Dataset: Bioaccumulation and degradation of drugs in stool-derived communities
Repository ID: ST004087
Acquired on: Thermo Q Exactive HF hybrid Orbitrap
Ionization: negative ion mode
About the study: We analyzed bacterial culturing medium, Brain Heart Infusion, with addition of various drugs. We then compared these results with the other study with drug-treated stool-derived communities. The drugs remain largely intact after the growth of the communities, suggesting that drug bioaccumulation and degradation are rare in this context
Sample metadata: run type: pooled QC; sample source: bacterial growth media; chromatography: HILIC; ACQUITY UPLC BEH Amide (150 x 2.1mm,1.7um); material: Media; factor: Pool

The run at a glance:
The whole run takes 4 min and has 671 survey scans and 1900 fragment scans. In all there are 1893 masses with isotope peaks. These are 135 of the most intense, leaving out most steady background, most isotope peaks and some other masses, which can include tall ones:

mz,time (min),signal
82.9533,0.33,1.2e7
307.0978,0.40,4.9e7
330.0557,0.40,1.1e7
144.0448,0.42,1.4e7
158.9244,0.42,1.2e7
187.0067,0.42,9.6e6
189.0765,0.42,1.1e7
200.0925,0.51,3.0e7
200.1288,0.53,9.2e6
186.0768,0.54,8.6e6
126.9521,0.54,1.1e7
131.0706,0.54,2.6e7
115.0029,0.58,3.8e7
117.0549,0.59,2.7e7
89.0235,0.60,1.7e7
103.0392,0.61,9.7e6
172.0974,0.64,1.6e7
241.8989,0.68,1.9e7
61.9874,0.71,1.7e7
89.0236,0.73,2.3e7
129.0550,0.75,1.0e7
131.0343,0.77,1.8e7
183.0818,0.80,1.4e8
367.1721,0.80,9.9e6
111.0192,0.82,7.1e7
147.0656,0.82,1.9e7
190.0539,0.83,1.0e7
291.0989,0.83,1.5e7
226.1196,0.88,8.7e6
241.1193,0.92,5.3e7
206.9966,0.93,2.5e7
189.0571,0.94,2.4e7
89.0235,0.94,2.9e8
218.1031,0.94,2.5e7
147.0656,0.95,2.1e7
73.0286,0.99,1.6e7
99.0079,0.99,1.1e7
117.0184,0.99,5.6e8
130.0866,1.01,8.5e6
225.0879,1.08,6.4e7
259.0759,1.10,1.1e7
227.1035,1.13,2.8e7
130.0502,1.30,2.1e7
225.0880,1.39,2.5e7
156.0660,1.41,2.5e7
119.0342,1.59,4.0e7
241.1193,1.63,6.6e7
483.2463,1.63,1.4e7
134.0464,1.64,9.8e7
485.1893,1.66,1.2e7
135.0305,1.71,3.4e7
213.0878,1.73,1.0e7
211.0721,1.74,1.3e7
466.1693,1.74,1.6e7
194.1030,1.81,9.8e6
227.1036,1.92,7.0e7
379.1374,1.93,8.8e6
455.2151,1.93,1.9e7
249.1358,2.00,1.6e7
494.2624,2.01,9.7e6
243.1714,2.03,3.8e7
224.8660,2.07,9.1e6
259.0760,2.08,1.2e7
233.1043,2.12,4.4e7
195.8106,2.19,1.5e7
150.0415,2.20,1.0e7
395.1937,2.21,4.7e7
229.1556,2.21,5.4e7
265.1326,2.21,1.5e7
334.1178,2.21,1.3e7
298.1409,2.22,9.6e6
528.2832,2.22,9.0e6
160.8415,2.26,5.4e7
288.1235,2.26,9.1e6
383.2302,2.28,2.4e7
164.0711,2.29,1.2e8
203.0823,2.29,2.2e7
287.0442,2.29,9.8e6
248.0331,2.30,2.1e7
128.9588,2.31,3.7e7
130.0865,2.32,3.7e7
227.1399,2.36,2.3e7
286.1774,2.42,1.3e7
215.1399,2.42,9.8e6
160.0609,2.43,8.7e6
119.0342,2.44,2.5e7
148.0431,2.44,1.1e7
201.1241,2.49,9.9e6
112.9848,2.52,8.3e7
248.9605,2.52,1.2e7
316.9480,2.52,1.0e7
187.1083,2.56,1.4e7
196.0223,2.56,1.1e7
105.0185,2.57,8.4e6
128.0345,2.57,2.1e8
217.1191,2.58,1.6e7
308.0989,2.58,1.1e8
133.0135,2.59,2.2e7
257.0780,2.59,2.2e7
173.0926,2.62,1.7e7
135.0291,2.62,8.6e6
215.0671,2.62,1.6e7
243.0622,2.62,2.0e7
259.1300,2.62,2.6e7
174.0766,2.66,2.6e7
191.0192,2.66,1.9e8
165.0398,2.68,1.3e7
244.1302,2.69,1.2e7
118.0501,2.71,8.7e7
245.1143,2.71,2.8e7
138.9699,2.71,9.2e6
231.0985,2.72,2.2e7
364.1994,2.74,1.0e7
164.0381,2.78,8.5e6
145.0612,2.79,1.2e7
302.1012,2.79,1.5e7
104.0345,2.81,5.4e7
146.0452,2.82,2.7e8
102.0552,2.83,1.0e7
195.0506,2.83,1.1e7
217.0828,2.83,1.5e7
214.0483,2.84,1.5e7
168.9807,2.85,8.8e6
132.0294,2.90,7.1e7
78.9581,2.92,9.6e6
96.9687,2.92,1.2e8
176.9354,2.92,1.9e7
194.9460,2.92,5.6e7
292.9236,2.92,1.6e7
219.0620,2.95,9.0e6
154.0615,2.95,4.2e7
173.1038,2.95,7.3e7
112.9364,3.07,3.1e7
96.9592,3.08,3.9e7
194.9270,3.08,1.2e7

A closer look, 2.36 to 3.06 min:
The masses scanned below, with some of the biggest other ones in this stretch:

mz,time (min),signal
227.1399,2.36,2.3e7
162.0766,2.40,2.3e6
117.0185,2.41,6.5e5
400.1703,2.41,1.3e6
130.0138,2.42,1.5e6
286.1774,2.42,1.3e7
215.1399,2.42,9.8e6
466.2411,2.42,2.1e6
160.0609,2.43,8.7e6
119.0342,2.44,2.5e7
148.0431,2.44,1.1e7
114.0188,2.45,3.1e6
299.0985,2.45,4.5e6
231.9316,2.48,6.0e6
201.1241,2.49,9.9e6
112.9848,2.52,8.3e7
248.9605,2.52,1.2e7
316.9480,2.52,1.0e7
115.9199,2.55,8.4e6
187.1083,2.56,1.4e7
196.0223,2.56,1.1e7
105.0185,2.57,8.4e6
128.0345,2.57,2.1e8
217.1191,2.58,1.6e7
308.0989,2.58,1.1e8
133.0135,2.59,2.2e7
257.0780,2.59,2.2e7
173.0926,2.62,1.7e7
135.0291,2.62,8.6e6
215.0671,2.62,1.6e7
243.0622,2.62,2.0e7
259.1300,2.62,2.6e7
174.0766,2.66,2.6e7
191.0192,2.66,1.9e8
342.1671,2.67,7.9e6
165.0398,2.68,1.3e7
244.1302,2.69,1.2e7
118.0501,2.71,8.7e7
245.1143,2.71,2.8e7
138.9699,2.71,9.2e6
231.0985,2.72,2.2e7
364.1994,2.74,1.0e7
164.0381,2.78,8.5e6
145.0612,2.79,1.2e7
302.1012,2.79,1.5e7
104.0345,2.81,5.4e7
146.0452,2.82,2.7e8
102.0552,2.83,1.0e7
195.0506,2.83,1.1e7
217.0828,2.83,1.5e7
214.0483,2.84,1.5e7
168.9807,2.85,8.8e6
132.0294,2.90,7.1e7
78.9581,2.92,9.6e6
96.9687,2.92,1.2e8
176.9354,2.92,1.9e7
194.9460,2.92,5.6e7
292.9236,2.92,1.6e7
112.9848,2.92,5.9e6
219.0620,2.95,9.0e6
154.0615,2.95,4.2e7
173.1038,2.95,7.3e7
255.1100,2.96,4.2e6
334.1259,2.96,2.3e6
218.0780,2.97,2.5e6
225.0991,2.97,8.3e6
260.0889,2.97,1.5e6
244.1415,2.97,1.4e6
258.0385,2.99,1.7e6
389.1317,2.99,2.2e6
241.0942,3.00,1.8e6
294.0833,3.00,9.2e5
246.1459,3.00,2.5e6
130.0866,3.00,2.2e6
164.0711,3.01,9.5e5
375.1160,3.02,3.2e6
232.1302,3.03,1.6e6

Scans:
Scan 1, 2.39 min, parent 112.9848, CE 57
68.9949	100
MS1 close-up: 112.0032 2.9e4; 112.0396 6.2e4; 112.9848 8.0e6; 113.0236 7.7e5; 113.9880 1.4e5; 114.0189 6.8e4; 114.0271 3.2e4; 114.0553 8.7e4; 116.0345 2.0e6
Losses from the precursor: CO2 to 68.9949. Likely Trifluoroacetic acid, O=C(O)C(F)(F)F (C2HF3O2, [M-H]-). (p = 0.77). Class: Carboxylic acids and derivatives.
Candidates for C2HF3O2 [M-H]-, with the chance of each: Trifluoroacetic acid, O=C(O)C(F)(F)F: 77%; none of these: 23%

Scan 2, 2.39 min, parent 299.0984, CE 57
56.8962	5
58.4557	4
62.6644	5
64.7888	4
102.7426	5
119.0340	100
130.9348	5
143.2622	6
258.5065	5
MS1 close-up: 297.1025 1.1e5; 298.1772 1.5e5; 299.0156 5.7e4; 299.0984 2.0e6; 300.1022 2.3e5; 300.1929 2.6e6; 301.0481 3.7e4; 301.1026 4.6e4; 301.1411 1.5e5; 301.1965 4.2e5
Losses from the precursor: C6H12O6 to 119.0340. Ion formula probably C10H19O10-. (p = 0.54).
Candidates for C9H18O8 [M+HCOO]-, with the chance of each: OCC(O)COC1OC(CO)C(O)C(O)C1O: 28%; none of these: 72%

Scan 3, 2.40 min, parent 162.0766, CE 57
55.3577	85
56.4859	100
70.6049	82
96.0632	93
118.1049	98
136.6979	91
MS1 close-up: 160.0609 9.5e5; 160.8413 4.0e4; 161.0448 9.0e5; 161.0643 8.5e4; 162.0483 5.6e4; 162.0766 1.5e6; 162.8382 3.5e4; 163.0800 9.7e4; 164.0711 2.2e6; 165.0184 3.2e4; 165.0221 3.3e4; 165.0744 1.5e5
Ion formula probably C6H12NO4-. This ion alone may not settle the call. Some main peaks are unassigned, so the spectrum may be mixed.

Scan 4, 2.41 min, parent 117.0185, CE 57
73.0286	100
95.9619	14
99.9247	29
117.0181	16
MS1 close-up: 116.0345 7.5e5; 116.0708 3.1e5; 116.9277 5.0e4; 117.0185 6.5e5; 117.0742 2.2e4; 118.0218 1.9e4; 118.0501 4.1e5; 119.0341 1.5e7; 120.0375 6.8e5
Losses from the precursor: CO2 to 73.0286. Ion formula C4H5O4-; adduct and structure open. This scan alone may not settle the call. (p = 0.96)

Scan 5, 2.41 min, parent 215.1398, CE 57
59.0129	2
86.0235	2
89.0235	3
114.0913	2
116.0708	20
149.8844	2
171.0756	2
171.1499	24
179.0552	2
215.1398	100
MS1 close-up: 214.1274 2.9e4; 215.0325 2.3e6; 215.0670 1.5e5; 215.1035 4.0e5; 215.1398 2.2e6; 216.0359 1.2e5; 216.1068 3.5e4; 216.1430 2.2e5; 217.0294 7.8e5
Losses from the precursor: CO2 to 171.1499. Assigned product ions: 171.1499 C9H19N2O-, 171.0756 C7H11N2O3-, 116.0708 C5H10NO2-, 114.0913 C6H12NO-, 89.0235 C3H5O3-, 59.0129 C2H3O2-. Tentatively Valylvaline, CC(C)C(N)C(=O)NC(C(=O)O)C(C)C or a related isomer (C10H20N2O3, [M-H]-). (p = 0.53) Class: Carboxylic acids and derivatives. The spectrum may be mixed.

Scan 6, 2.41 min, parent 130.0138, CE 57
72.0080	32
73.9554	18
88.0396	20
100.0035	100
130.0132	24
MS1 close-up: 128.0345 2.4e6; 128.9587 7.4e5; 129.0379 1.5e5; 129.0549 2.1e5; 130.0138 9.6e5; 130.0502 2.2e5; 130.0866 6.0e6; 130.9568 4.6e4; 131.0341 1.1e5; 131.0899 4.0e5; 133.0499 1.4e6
Losses from the precursor: CH2O to 100.0035. Assigned ions: 100.0035 C3H2NO3-, 72.0080 C2H2NO2-. Likely formula C4H5NO4 ([M-H]-, ion C4H4NO4-). (p = 0.85) The spectrum may be mixed.

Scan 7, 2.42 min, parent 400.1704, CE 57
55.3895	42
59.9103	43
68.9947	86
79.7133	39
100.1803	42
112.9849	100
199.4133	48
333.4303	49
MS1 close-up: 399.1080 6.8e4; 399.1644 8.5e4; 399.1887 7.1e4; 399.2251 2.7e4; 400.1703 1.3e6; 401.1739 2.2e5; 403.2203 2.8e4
Ion formula C15H25F3N3O6-; adduct and structure open. This ion alone may not settle the call. Some main peaks are unassigned, so the spectrum may be mixed.

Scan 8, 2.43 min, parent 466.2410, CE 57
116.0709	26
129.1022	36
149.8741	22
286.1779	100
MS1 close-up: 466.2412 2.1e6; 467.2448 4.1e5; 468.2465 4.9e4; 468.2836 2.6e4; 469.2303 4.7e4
Losses from the precursor: C6H12O6 to 286.1779. Ion formula probably C17H41NO11P-. This ion alone may not settle the call. (p = 0.72)

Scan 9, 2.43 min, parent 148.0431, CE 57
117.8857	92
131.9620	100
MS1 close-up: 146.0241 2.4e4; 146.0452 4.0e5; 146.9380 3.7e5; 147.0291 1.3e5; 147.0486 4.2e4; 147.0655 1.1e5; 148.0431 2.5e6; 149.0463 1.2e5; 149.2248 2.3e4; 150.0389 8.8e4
Ion formula probably C5H10NO2S-. This scan alone may not settle the call. Some main peaks are unassigned, so the spectrum may be mixed.

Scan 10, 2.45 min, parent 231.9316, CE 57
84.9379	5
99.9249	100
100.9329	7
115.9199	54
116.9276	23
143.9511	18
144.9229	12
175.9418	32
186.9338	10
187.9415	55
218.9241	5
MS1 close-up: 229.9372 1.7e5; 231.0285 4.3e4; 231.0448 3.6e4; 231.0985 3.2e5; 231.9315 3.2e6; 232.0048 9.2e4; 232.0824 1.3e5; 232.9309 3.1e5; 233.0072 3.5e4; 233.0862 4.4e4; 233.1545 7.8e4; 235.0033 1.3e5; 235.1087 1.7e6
Reads as inorganic or metal-containing ion. (p = 0.80)

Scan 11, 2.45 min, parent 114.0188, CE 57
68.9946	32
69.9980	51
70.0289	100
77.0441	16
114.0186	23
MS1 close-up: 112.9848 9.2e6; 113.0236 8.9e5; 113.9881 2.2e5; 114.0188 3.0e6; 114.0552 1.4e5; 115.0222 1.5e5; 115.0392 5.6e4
Losses from the precursor: CO2 to 70.0289. Likely formula C4H5NO3 ([M-H]-, ion C4H4NO3-). (p = 0.81).
Candidates for C4H5NO3 [M-H]-, with the chance of each: Maleamic acid, NC(=O)C=CC(=O)O: 37%; 4-hydroxyiminobut-2-enoic acid, O=C(O)C=CC=NO: 5%; 4-oxoazetidine-2-carboxylic acid, O=C1CC(C(=O)O)N1: 5%; none of these: 53%

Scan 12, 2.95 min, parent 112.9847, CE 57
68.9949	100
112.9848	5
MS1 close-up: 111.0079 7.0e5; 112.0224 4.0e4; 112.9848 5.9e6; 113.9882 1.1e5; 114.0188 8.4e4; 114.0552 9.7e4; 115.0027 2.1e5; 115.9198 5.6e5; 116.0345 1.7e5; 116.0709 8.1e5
Losses from the precursor: CO2 to 68.9949. Likely Trifluoroacetic acid, O=C(O)C(F)(F)F (C2HF3O2, [M-H]-). (p = 0.77). Class: Carboxylic acids and derivatives. This scan alone may not settle the call.
Candidates for C2HF3O2 [M-H]-, with the chance of each: Trifluoroacetic acid, O=C(O)C(F)(F)F: 77%; none of these: 23%

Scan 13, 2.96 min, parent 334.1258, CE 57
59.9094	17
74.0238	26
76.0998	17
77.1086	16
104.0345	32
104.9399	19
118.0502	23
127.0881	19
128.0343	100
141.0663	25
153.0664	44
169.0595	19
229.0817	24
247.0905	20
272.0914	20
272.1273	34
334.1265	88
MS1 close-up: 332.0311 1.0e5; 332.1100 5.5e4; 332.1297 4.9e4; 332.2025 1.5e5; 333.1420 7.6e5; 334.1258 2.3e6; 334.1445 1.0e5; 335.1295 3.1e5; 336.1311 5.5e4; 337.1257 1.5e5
No confident formula. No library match.

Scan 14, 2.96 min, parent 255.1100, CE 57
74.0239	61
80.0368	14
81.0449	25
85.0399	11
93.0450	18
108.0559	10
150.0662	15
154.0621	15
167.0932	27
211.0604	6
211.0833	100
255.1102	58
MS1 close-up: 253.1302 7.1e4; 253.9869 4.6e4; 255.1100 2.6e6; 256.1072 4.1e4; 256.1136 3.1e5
Fragments: 211.0833 C8H11N4O3-, 167.0932 C7H11N4O-, 150.0662 C7H8N3O-, 93.0450 C5H5N2-, 81.0449 C4H5N2-, 74.0239 C2H4NO2-. Likely Histidylthreonine, CC(O)C(NC(=O)C(N)Cc1c[nH]cn1)C(=O)O or a close isomer (C10H16N4O4, [M-H]-). (p = 0.71) Class: Carboxylic acids and derivatives.

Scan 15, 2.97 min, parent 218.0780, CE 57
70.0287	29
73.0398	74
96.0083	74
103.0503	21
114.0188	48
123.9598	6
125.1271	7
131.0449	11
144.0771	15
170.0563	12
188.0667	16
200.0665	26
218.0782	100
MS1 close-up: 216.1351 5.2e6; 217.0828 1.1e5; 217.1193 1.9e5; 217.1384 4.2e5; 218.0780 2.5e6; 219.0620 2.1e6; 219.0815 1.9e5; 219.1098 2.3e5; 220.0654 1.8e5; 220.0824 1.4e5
Losses from the precursor: H2O to 200.0665, CH2O to 188.0667, C2H2O3 to 144.0771. Assigned ions: 114.0188 C4H4NO3-, 96.0083 C4H2NO2-, 73.0398 C2H5N2O-. Tentatively Ser-Asn, NC(=O)CC(NC(=O)C(N)CO)C(=O)O or a related isomer (C7H13N3O5, [M-H]-). (p = 0.70) Class: Carboxylic acids and derivatives.

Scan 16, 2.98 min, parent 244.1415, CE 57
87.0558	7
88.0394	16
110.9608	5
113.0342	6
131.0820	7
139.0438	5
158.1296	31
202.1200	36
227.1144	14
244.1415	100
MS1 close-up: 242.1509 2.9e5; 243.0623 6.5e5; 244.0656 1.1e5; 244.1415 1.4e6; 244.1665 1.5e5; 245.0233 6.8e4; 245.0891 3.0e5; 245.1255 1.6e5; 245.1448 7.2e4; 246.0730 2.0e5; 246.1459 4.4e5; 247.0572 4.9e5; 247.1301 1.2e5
Losses from the precursor: NH3 to 227.1144. Fragments: 227.1144 C9H15N4O3-, 158.1296 C7H16N3O-, 88.0394 C3H6NO2-, 87.0558 C3H7N2O-. Likely formula C9H19N5O3 ([M-H]-, ion C9H18N5O3-). (p = 0.99). Class: Carboxylic acids and derivatives.
Candidates for C9H19N5O3 [M-H]-, with the chance of each: Arginylalanine, CC(NC(=O)C(N)CCCNC(=N)N)C(=O)O: 24%; alanylarginine, CC(N)C(=O)NC(CCCN=C(N)N)C(=O)O: 10%; none of these: 66%

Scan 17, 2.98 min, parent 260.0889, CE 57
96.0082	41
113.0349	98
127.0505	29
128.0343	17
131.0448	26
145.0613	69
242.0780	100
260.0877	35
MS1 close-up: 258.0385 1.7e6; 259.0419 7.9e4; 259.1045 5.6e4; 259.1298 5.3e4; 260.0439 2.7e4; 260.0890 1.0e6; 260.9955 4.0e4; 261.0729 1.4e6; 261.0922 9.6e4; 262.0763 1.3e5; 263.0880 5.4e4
Losses from the precursor: H2O to 242.0780, C5H7NO3 to 131.0448. Peaks explained: 242.0780 C9H12N3O5-, 145.0613 C5H9N2O3-, 113.0349 C4H5N2O2-. Likely formula C9H15N3O6 ([M-H]-, ion C9H14N3O6-). (p = 0.99). Class: Carboxylic acids and derivatives.
Candidates for C9H15N3O6 [M-H]-, with the chance of each: aspartylglutamine, NC(=O)CCC(NC(=O)C(N)CC(=O)O)C(=O)O: 29%; glu-asn, NC(=O)CC(NC(=O)C(N)CCC(=O)O)C(=O)O: 13%; none of these: 58%

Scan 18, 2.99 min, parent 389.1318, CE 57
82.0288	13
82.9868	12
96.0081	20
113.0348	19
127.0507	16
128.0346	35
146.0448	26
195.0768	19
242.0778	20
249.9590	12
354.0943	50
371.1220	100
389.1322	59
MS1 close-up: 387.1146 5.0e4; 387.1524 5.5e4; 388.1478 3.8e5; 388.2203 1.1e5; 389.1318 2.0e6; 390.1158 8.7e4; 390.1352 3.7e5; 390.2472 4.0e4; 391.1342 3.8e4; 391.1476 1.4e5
Losses from the precursor: H2O + NH3 to 354.0943. Assigned ions: 354.0943 C14H16N3O8-, 128.0346 C5H6NO3-. Ion formula C14H21N4O9-; adduct and structure open. (p = 0.93) Class: Polypeptides.

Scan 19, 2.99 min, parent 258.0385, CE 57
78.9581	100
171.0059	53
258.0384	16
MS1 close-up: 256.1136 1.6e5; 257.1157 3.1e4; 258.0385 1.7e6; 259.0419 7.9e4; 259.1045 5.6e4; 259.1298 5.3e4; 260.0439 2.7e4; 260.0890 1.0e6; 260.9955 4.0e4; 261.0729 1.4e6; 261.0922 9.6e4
Peaks explained: 171.0059 C3H8O6P-, 78.9581 O3P-. [M-H]- of C6H14NO8P; best candidate, uncertain: glycero-3-phosphoserine, NC(COP(=O)(O)OCC(O)CO)C(=O)O. (p = 0.64). Class: Glycerophospholipids.
Candidates for C6H14NO8P [M-H]-, with the chance of each: glycero-3-phosphoserine, NC(COP(=O)(O)OCC(O)CO)C(=O)O: 64%; NC(COP(=O)(O)OC(CO)CO)C(=O)O: 5%; none of these: 31%

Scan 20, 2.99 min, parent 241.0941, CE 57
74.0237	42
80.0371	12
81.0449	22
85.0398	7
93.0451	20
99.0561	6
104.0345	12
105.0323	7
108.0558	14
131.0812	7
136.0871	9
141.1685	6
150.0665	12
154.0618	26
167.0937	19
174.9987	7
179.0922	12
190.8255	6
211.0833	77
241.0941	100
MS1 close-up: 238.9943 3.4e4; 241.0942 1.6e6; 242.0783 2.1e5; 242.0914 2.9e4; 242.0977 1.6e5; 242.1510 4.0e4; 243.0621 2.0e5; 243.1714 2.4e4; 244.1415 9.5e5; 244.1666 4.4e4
Losses from the precursor: CH2O to 211.0833, C2H2O3 to 167.0937. Fragments: 211.0833 C8H11N4O3-, 167.0937 C7H11N4O-, 154.0618 C6H8N3O2-, 93.0451 C5H5N2-, 81.0449 C4H5N2-, 74.0237 C2H4NO2-. Tentatively Histidylserine, NC(Cc1c[nH]cn1)C(=O)NC(CO)C(=O)O or a related isomer (C9H14N4O4, [M-H]-). (p = 0.51) Class: Carboxylic acids and derivatives.

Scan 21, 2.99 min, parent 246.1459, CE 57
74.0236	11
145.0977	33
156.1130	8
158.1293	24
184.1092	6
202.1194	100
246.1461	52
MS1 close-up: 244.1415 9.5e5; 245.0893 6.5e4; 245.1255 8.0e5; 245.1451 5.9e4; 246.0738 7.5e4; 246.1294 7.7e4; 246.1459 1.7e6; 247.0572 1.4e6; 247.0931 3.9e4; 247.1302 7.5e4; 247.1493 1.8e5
Fragment formulas: 158.1293 C7H16N3O-, 145.0977 C6H13N2O2-, 74.0236 C2H4NO2-. Ion formula C10H20N3O4-; adduct and structure open.

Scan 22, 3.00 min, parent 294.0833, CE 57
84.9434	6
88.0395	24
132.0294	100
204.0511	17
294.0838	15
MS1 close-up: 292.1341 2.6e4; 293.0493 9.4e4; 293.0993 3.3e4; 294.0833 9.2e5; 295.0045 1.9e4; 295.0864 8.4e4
Losses from the precursor: C6H10O5 to 132.0294. Fragment formulas: 204.0511 C7H10NO6-, 132.0294 C4H6NO4-, 88.0395 C3H6NO2-. [M-H]- of C10H17NO9; best candidate, uncertain: O=C(O)CC(NCC(=O)C(O)C(O)C(O)CO)C(=O)O. (p = 0.52). Class: Carboxylic acids and derivatives.
Candidates for C10H17NO9 [M-H]-, with the chance of each: O=C(O)CC(NCC(=O)C(O)C(O)C(O)CO)C(=O)O: 52%; O=C(O)CC(NCC1(O)OC(CO)C(O)C1O)C(=O)O: 4%; none of these: 44%

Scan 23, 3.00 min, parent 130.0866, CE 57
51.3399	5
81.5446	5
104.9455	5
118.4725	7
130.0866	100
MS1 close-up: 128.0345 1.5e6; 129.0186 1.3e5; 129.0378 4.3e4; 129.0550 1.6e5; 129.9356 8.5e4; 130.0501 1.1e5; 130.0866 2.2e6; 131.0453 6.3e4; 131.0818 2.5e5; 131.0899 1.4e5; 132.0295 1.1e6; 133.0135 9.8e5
Ion formula probably C6H12NO2-. This scan alone may not settle the call.

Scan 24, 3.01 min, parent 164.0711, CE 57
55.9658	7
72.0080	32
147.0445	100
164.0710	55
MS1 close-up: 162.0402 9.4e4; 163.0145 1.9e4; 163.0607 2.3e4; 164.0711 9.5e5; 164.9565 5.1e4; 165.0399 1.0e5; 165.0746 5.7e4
Losses from the precursor: NH3 to 147.0445. Likely formula C9H11NO2 ([M-H]-, ion C9H10NO2-). This scan alone may not settle the call. (p = 0.75).
Candidates for C9H11NO2 [M-H]-, with the chance of each: Phenylalanine, NC(Cc1ccccc1)C(=O)O: 27%; none of these: 73%

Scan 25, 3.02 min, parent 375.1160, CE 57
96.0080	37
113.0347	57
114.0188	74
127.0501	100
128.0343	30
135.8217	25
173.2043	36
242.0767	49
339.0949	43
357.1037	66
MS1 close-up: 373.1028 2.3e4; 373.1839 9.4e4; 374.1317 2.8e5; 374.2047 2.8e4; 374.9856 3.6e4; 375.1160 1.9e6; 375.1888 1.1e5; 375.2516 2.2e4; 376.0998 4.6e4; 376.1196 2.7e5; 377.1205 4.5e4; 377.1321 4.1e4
Losses from the precursor: H2O to 357.1037, 2 H2O to 339.0949. Peaks explained: 357.1037 C13H17N4O8-, 127.0501 C5H7N2O2-, 114.0188 C4H4NO3-, 113.0347 C4H5N2O2-. Likely Asp-Glu-Asn, NC(=O)CC(NC(=O)C(CCC(=O)O)NC(=O)C(N)CC(=O)O)C(=O)O or a close isomer (C13H20N4O9, [M-H]-). (p = 0.73) Class: Polypeptides.

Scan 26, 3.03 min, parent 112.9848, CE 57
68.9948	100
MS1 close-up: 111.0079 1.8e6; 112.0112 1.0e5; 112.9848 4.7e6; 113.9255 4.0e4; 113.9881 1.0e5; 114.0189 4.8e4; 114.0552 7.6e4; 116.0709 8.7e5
Losses from the precursor: CO2 to 68.9948. Likely Trifluoroacetic acid, O=C(O)C(F)(F)F (C2HF3O2, [M-H]-). (p = 0.77). Class: Carboxylic acids and derivatives. This scan alone may not settle the call.
Candidates for C2HF3O2 [M-H]-, with the chance of each: Trifluoroacetic acid, O=C(O)C(F)(F)F: 77%; none of these: 23%

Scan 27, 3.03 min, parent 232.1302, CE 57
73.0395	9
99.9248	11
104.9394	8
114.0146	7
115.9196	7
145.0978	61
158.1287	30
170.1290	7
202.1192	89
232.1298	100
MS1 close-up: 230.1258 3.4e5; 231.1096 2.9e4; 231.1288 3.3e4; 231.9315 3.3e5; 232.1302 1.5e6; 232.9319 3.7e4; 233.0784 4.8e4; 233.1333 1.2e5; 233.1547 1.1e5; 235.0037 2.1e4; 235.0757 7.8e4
Losses from the precursor: CH2O to 202.1192, C2H2O3 to 158.1287. Fragment formulas: 202.1192 C8H16N3O3-, 158.1287 C7H16N3O-, 145.0978 C6H13N2O2-, 73.0395 C2H5N2O-. Tentatively Seryl-lysine, NCCCCC(NC(=O)C(N)CO)C(=O)O or a related isomer (C9H19N3O4, [M-H]-). (p = 0.69) Class: Carboxylic acids and derivatives.

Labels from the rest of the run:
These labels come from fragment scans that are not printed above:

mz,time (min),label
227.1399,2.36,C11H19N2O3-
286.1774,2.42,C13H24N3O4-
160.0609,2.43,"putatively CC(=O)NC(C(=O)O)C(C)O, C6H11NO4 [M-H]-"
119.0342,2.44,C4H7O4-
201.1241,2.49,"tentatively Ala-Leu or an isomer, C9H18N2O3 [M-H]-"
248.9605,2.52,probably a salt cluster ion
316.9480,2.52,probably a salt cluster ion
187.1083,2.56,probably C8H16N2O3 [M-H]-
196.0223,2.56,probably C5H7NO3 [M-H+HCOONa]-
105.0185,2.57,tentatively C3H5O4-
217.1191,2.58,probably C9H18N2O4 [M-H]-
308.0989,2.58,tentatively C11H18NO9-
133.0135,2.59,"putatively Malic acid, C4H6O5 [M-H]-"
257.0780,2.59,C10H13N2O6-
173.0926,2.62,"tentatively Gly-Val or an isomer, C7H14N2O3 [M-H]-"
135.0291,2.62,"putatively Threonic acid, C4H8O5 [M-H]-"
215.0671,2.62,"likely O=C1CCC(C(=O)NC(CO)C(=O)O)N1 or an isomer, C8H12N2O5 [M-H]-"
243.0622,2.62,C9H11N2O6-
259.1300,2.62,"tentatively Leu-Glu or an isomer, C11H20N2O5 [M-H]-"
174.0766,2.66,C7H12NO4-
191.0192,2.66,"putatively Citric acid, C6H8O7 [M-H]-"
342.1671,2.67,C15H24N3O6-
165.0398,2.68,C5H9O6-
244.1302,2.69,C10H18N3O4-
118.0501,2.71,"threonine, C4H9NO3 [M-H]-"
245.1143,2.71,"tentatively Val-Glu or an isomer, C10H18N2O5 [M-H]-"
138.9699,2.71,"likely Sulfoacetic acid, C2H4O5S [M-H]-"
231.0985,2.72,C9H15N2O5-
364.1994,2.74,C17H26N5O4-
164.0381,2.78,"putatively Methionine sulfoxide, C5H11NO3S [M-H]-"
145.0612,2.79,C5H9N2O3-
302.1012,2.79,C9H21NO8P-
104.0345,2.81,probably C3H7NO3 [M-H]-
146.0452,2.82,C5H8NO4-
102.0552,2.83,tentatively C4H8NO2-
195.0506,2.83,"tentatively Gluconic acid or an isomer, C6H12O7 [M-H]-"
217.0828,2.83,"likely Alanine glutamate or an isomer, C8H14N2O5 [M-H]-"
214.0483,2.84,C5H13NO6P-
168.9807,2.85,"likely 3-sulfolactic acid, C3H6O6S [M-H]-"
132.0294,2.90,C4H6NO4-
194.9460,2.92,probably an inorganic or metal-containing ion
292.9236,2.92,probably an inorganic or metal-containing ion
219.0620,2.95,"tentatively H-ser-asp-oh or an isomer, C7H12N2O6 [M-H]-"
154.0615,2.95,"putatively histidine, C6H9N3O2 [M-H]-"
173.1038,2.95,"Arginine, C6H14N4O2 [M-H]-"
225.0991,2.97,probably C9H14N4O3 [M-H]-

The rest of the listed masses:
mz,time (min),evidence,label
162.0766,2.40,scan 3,tentatively C6H12NO4- (the spectrum may be mixed)
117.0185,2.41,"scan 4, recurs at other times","probably C4H5O4- (perhaps background, or a peak's tail)"
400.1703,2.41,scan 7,probably C15H25F3N3O6- (the spectrum may be mixed)
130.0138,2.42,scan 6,probably C4H5NO4 [M-H]- (the spectrum may be mixed)
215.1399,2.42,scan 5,"tentatively Valylvaline or an isomer, C10H20N2O3 [M-H]- (the spectrum may be mixed)"
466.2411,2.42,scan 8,tentatively C17H41NO11P-
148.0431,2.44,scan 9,tentatively C5H10NO2S- (the spectrum may be mixed)
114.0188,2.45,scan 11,probably C4H5NO3 [M-H]-
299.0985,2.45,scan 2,tentatively C10H19O10-
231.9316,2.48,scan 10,probably an inorganic or metal-containing ion
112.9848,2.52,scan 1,"likely Trifluoroacetic acid, C2HF3O2 [M-H]-, usually a lab contaminant"
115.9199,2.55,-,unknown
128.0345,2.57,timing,probably [M-H]- of the molecule that gives 196.0223 (C5H7NO3)
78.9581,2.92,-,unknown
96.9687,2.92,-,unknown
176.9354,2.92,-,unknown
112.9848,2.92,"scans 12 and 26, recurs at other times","likely Trifluoroacetic acid, C2HF3O2 [M-H]-, usually a lab contaminant (perhaps background, or a peak's tail)"
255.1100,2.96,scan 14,"likely Histidylthreonine or an isomer, C10H16N4O4 [M-H]-"
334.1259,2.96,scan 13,unknown
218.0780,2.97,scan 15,"tentatively Ser-Asn or an isomer, C7H13N3O5 [M-H]-"
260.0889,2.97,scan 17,probably C9H15N3O6 [M-H]-
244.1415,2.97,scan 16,probably C9H19N5O3 [M-H]-
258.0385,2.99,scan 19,"tentatively glycero-3-phosphoserine, C6H14NO8P [M-H]-"
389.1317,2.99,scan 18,C14H21N4O9-
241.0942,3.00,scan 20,"tentatively Histidylserine or an isomer, C9H14N4O4 [M-H]-"
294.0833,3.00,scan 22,"tentatively O=C(O)CC(NCC(=O)C(O)C(O)C(O)CO)C(=O)O, C10H17NO9 [M-H]-"
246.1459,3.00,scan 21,probably C10H20N3O4-
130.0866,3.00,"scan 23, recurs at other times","tentatively C6H12NO2- (perhaps background, or a peak's tail)"
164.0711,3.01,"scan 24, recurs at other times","probably C9H11NO2 [M-H]- (perhaps background, or a peak's tail)"
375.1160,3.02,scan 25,"likely Asp-Glu-Asn or an isomer, C13H20N4O9 [M-H]-"
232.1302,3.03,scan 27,"tentatively Seryl-lysine or an isomer, C9H19N3O4 [M-H]-"

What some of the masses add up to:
- At 2.56 min, 2 masses probably come from one molecule, C5H7NO3: 196.0223 [M-H+HCOONa]- and 128.0345 [M-H]-.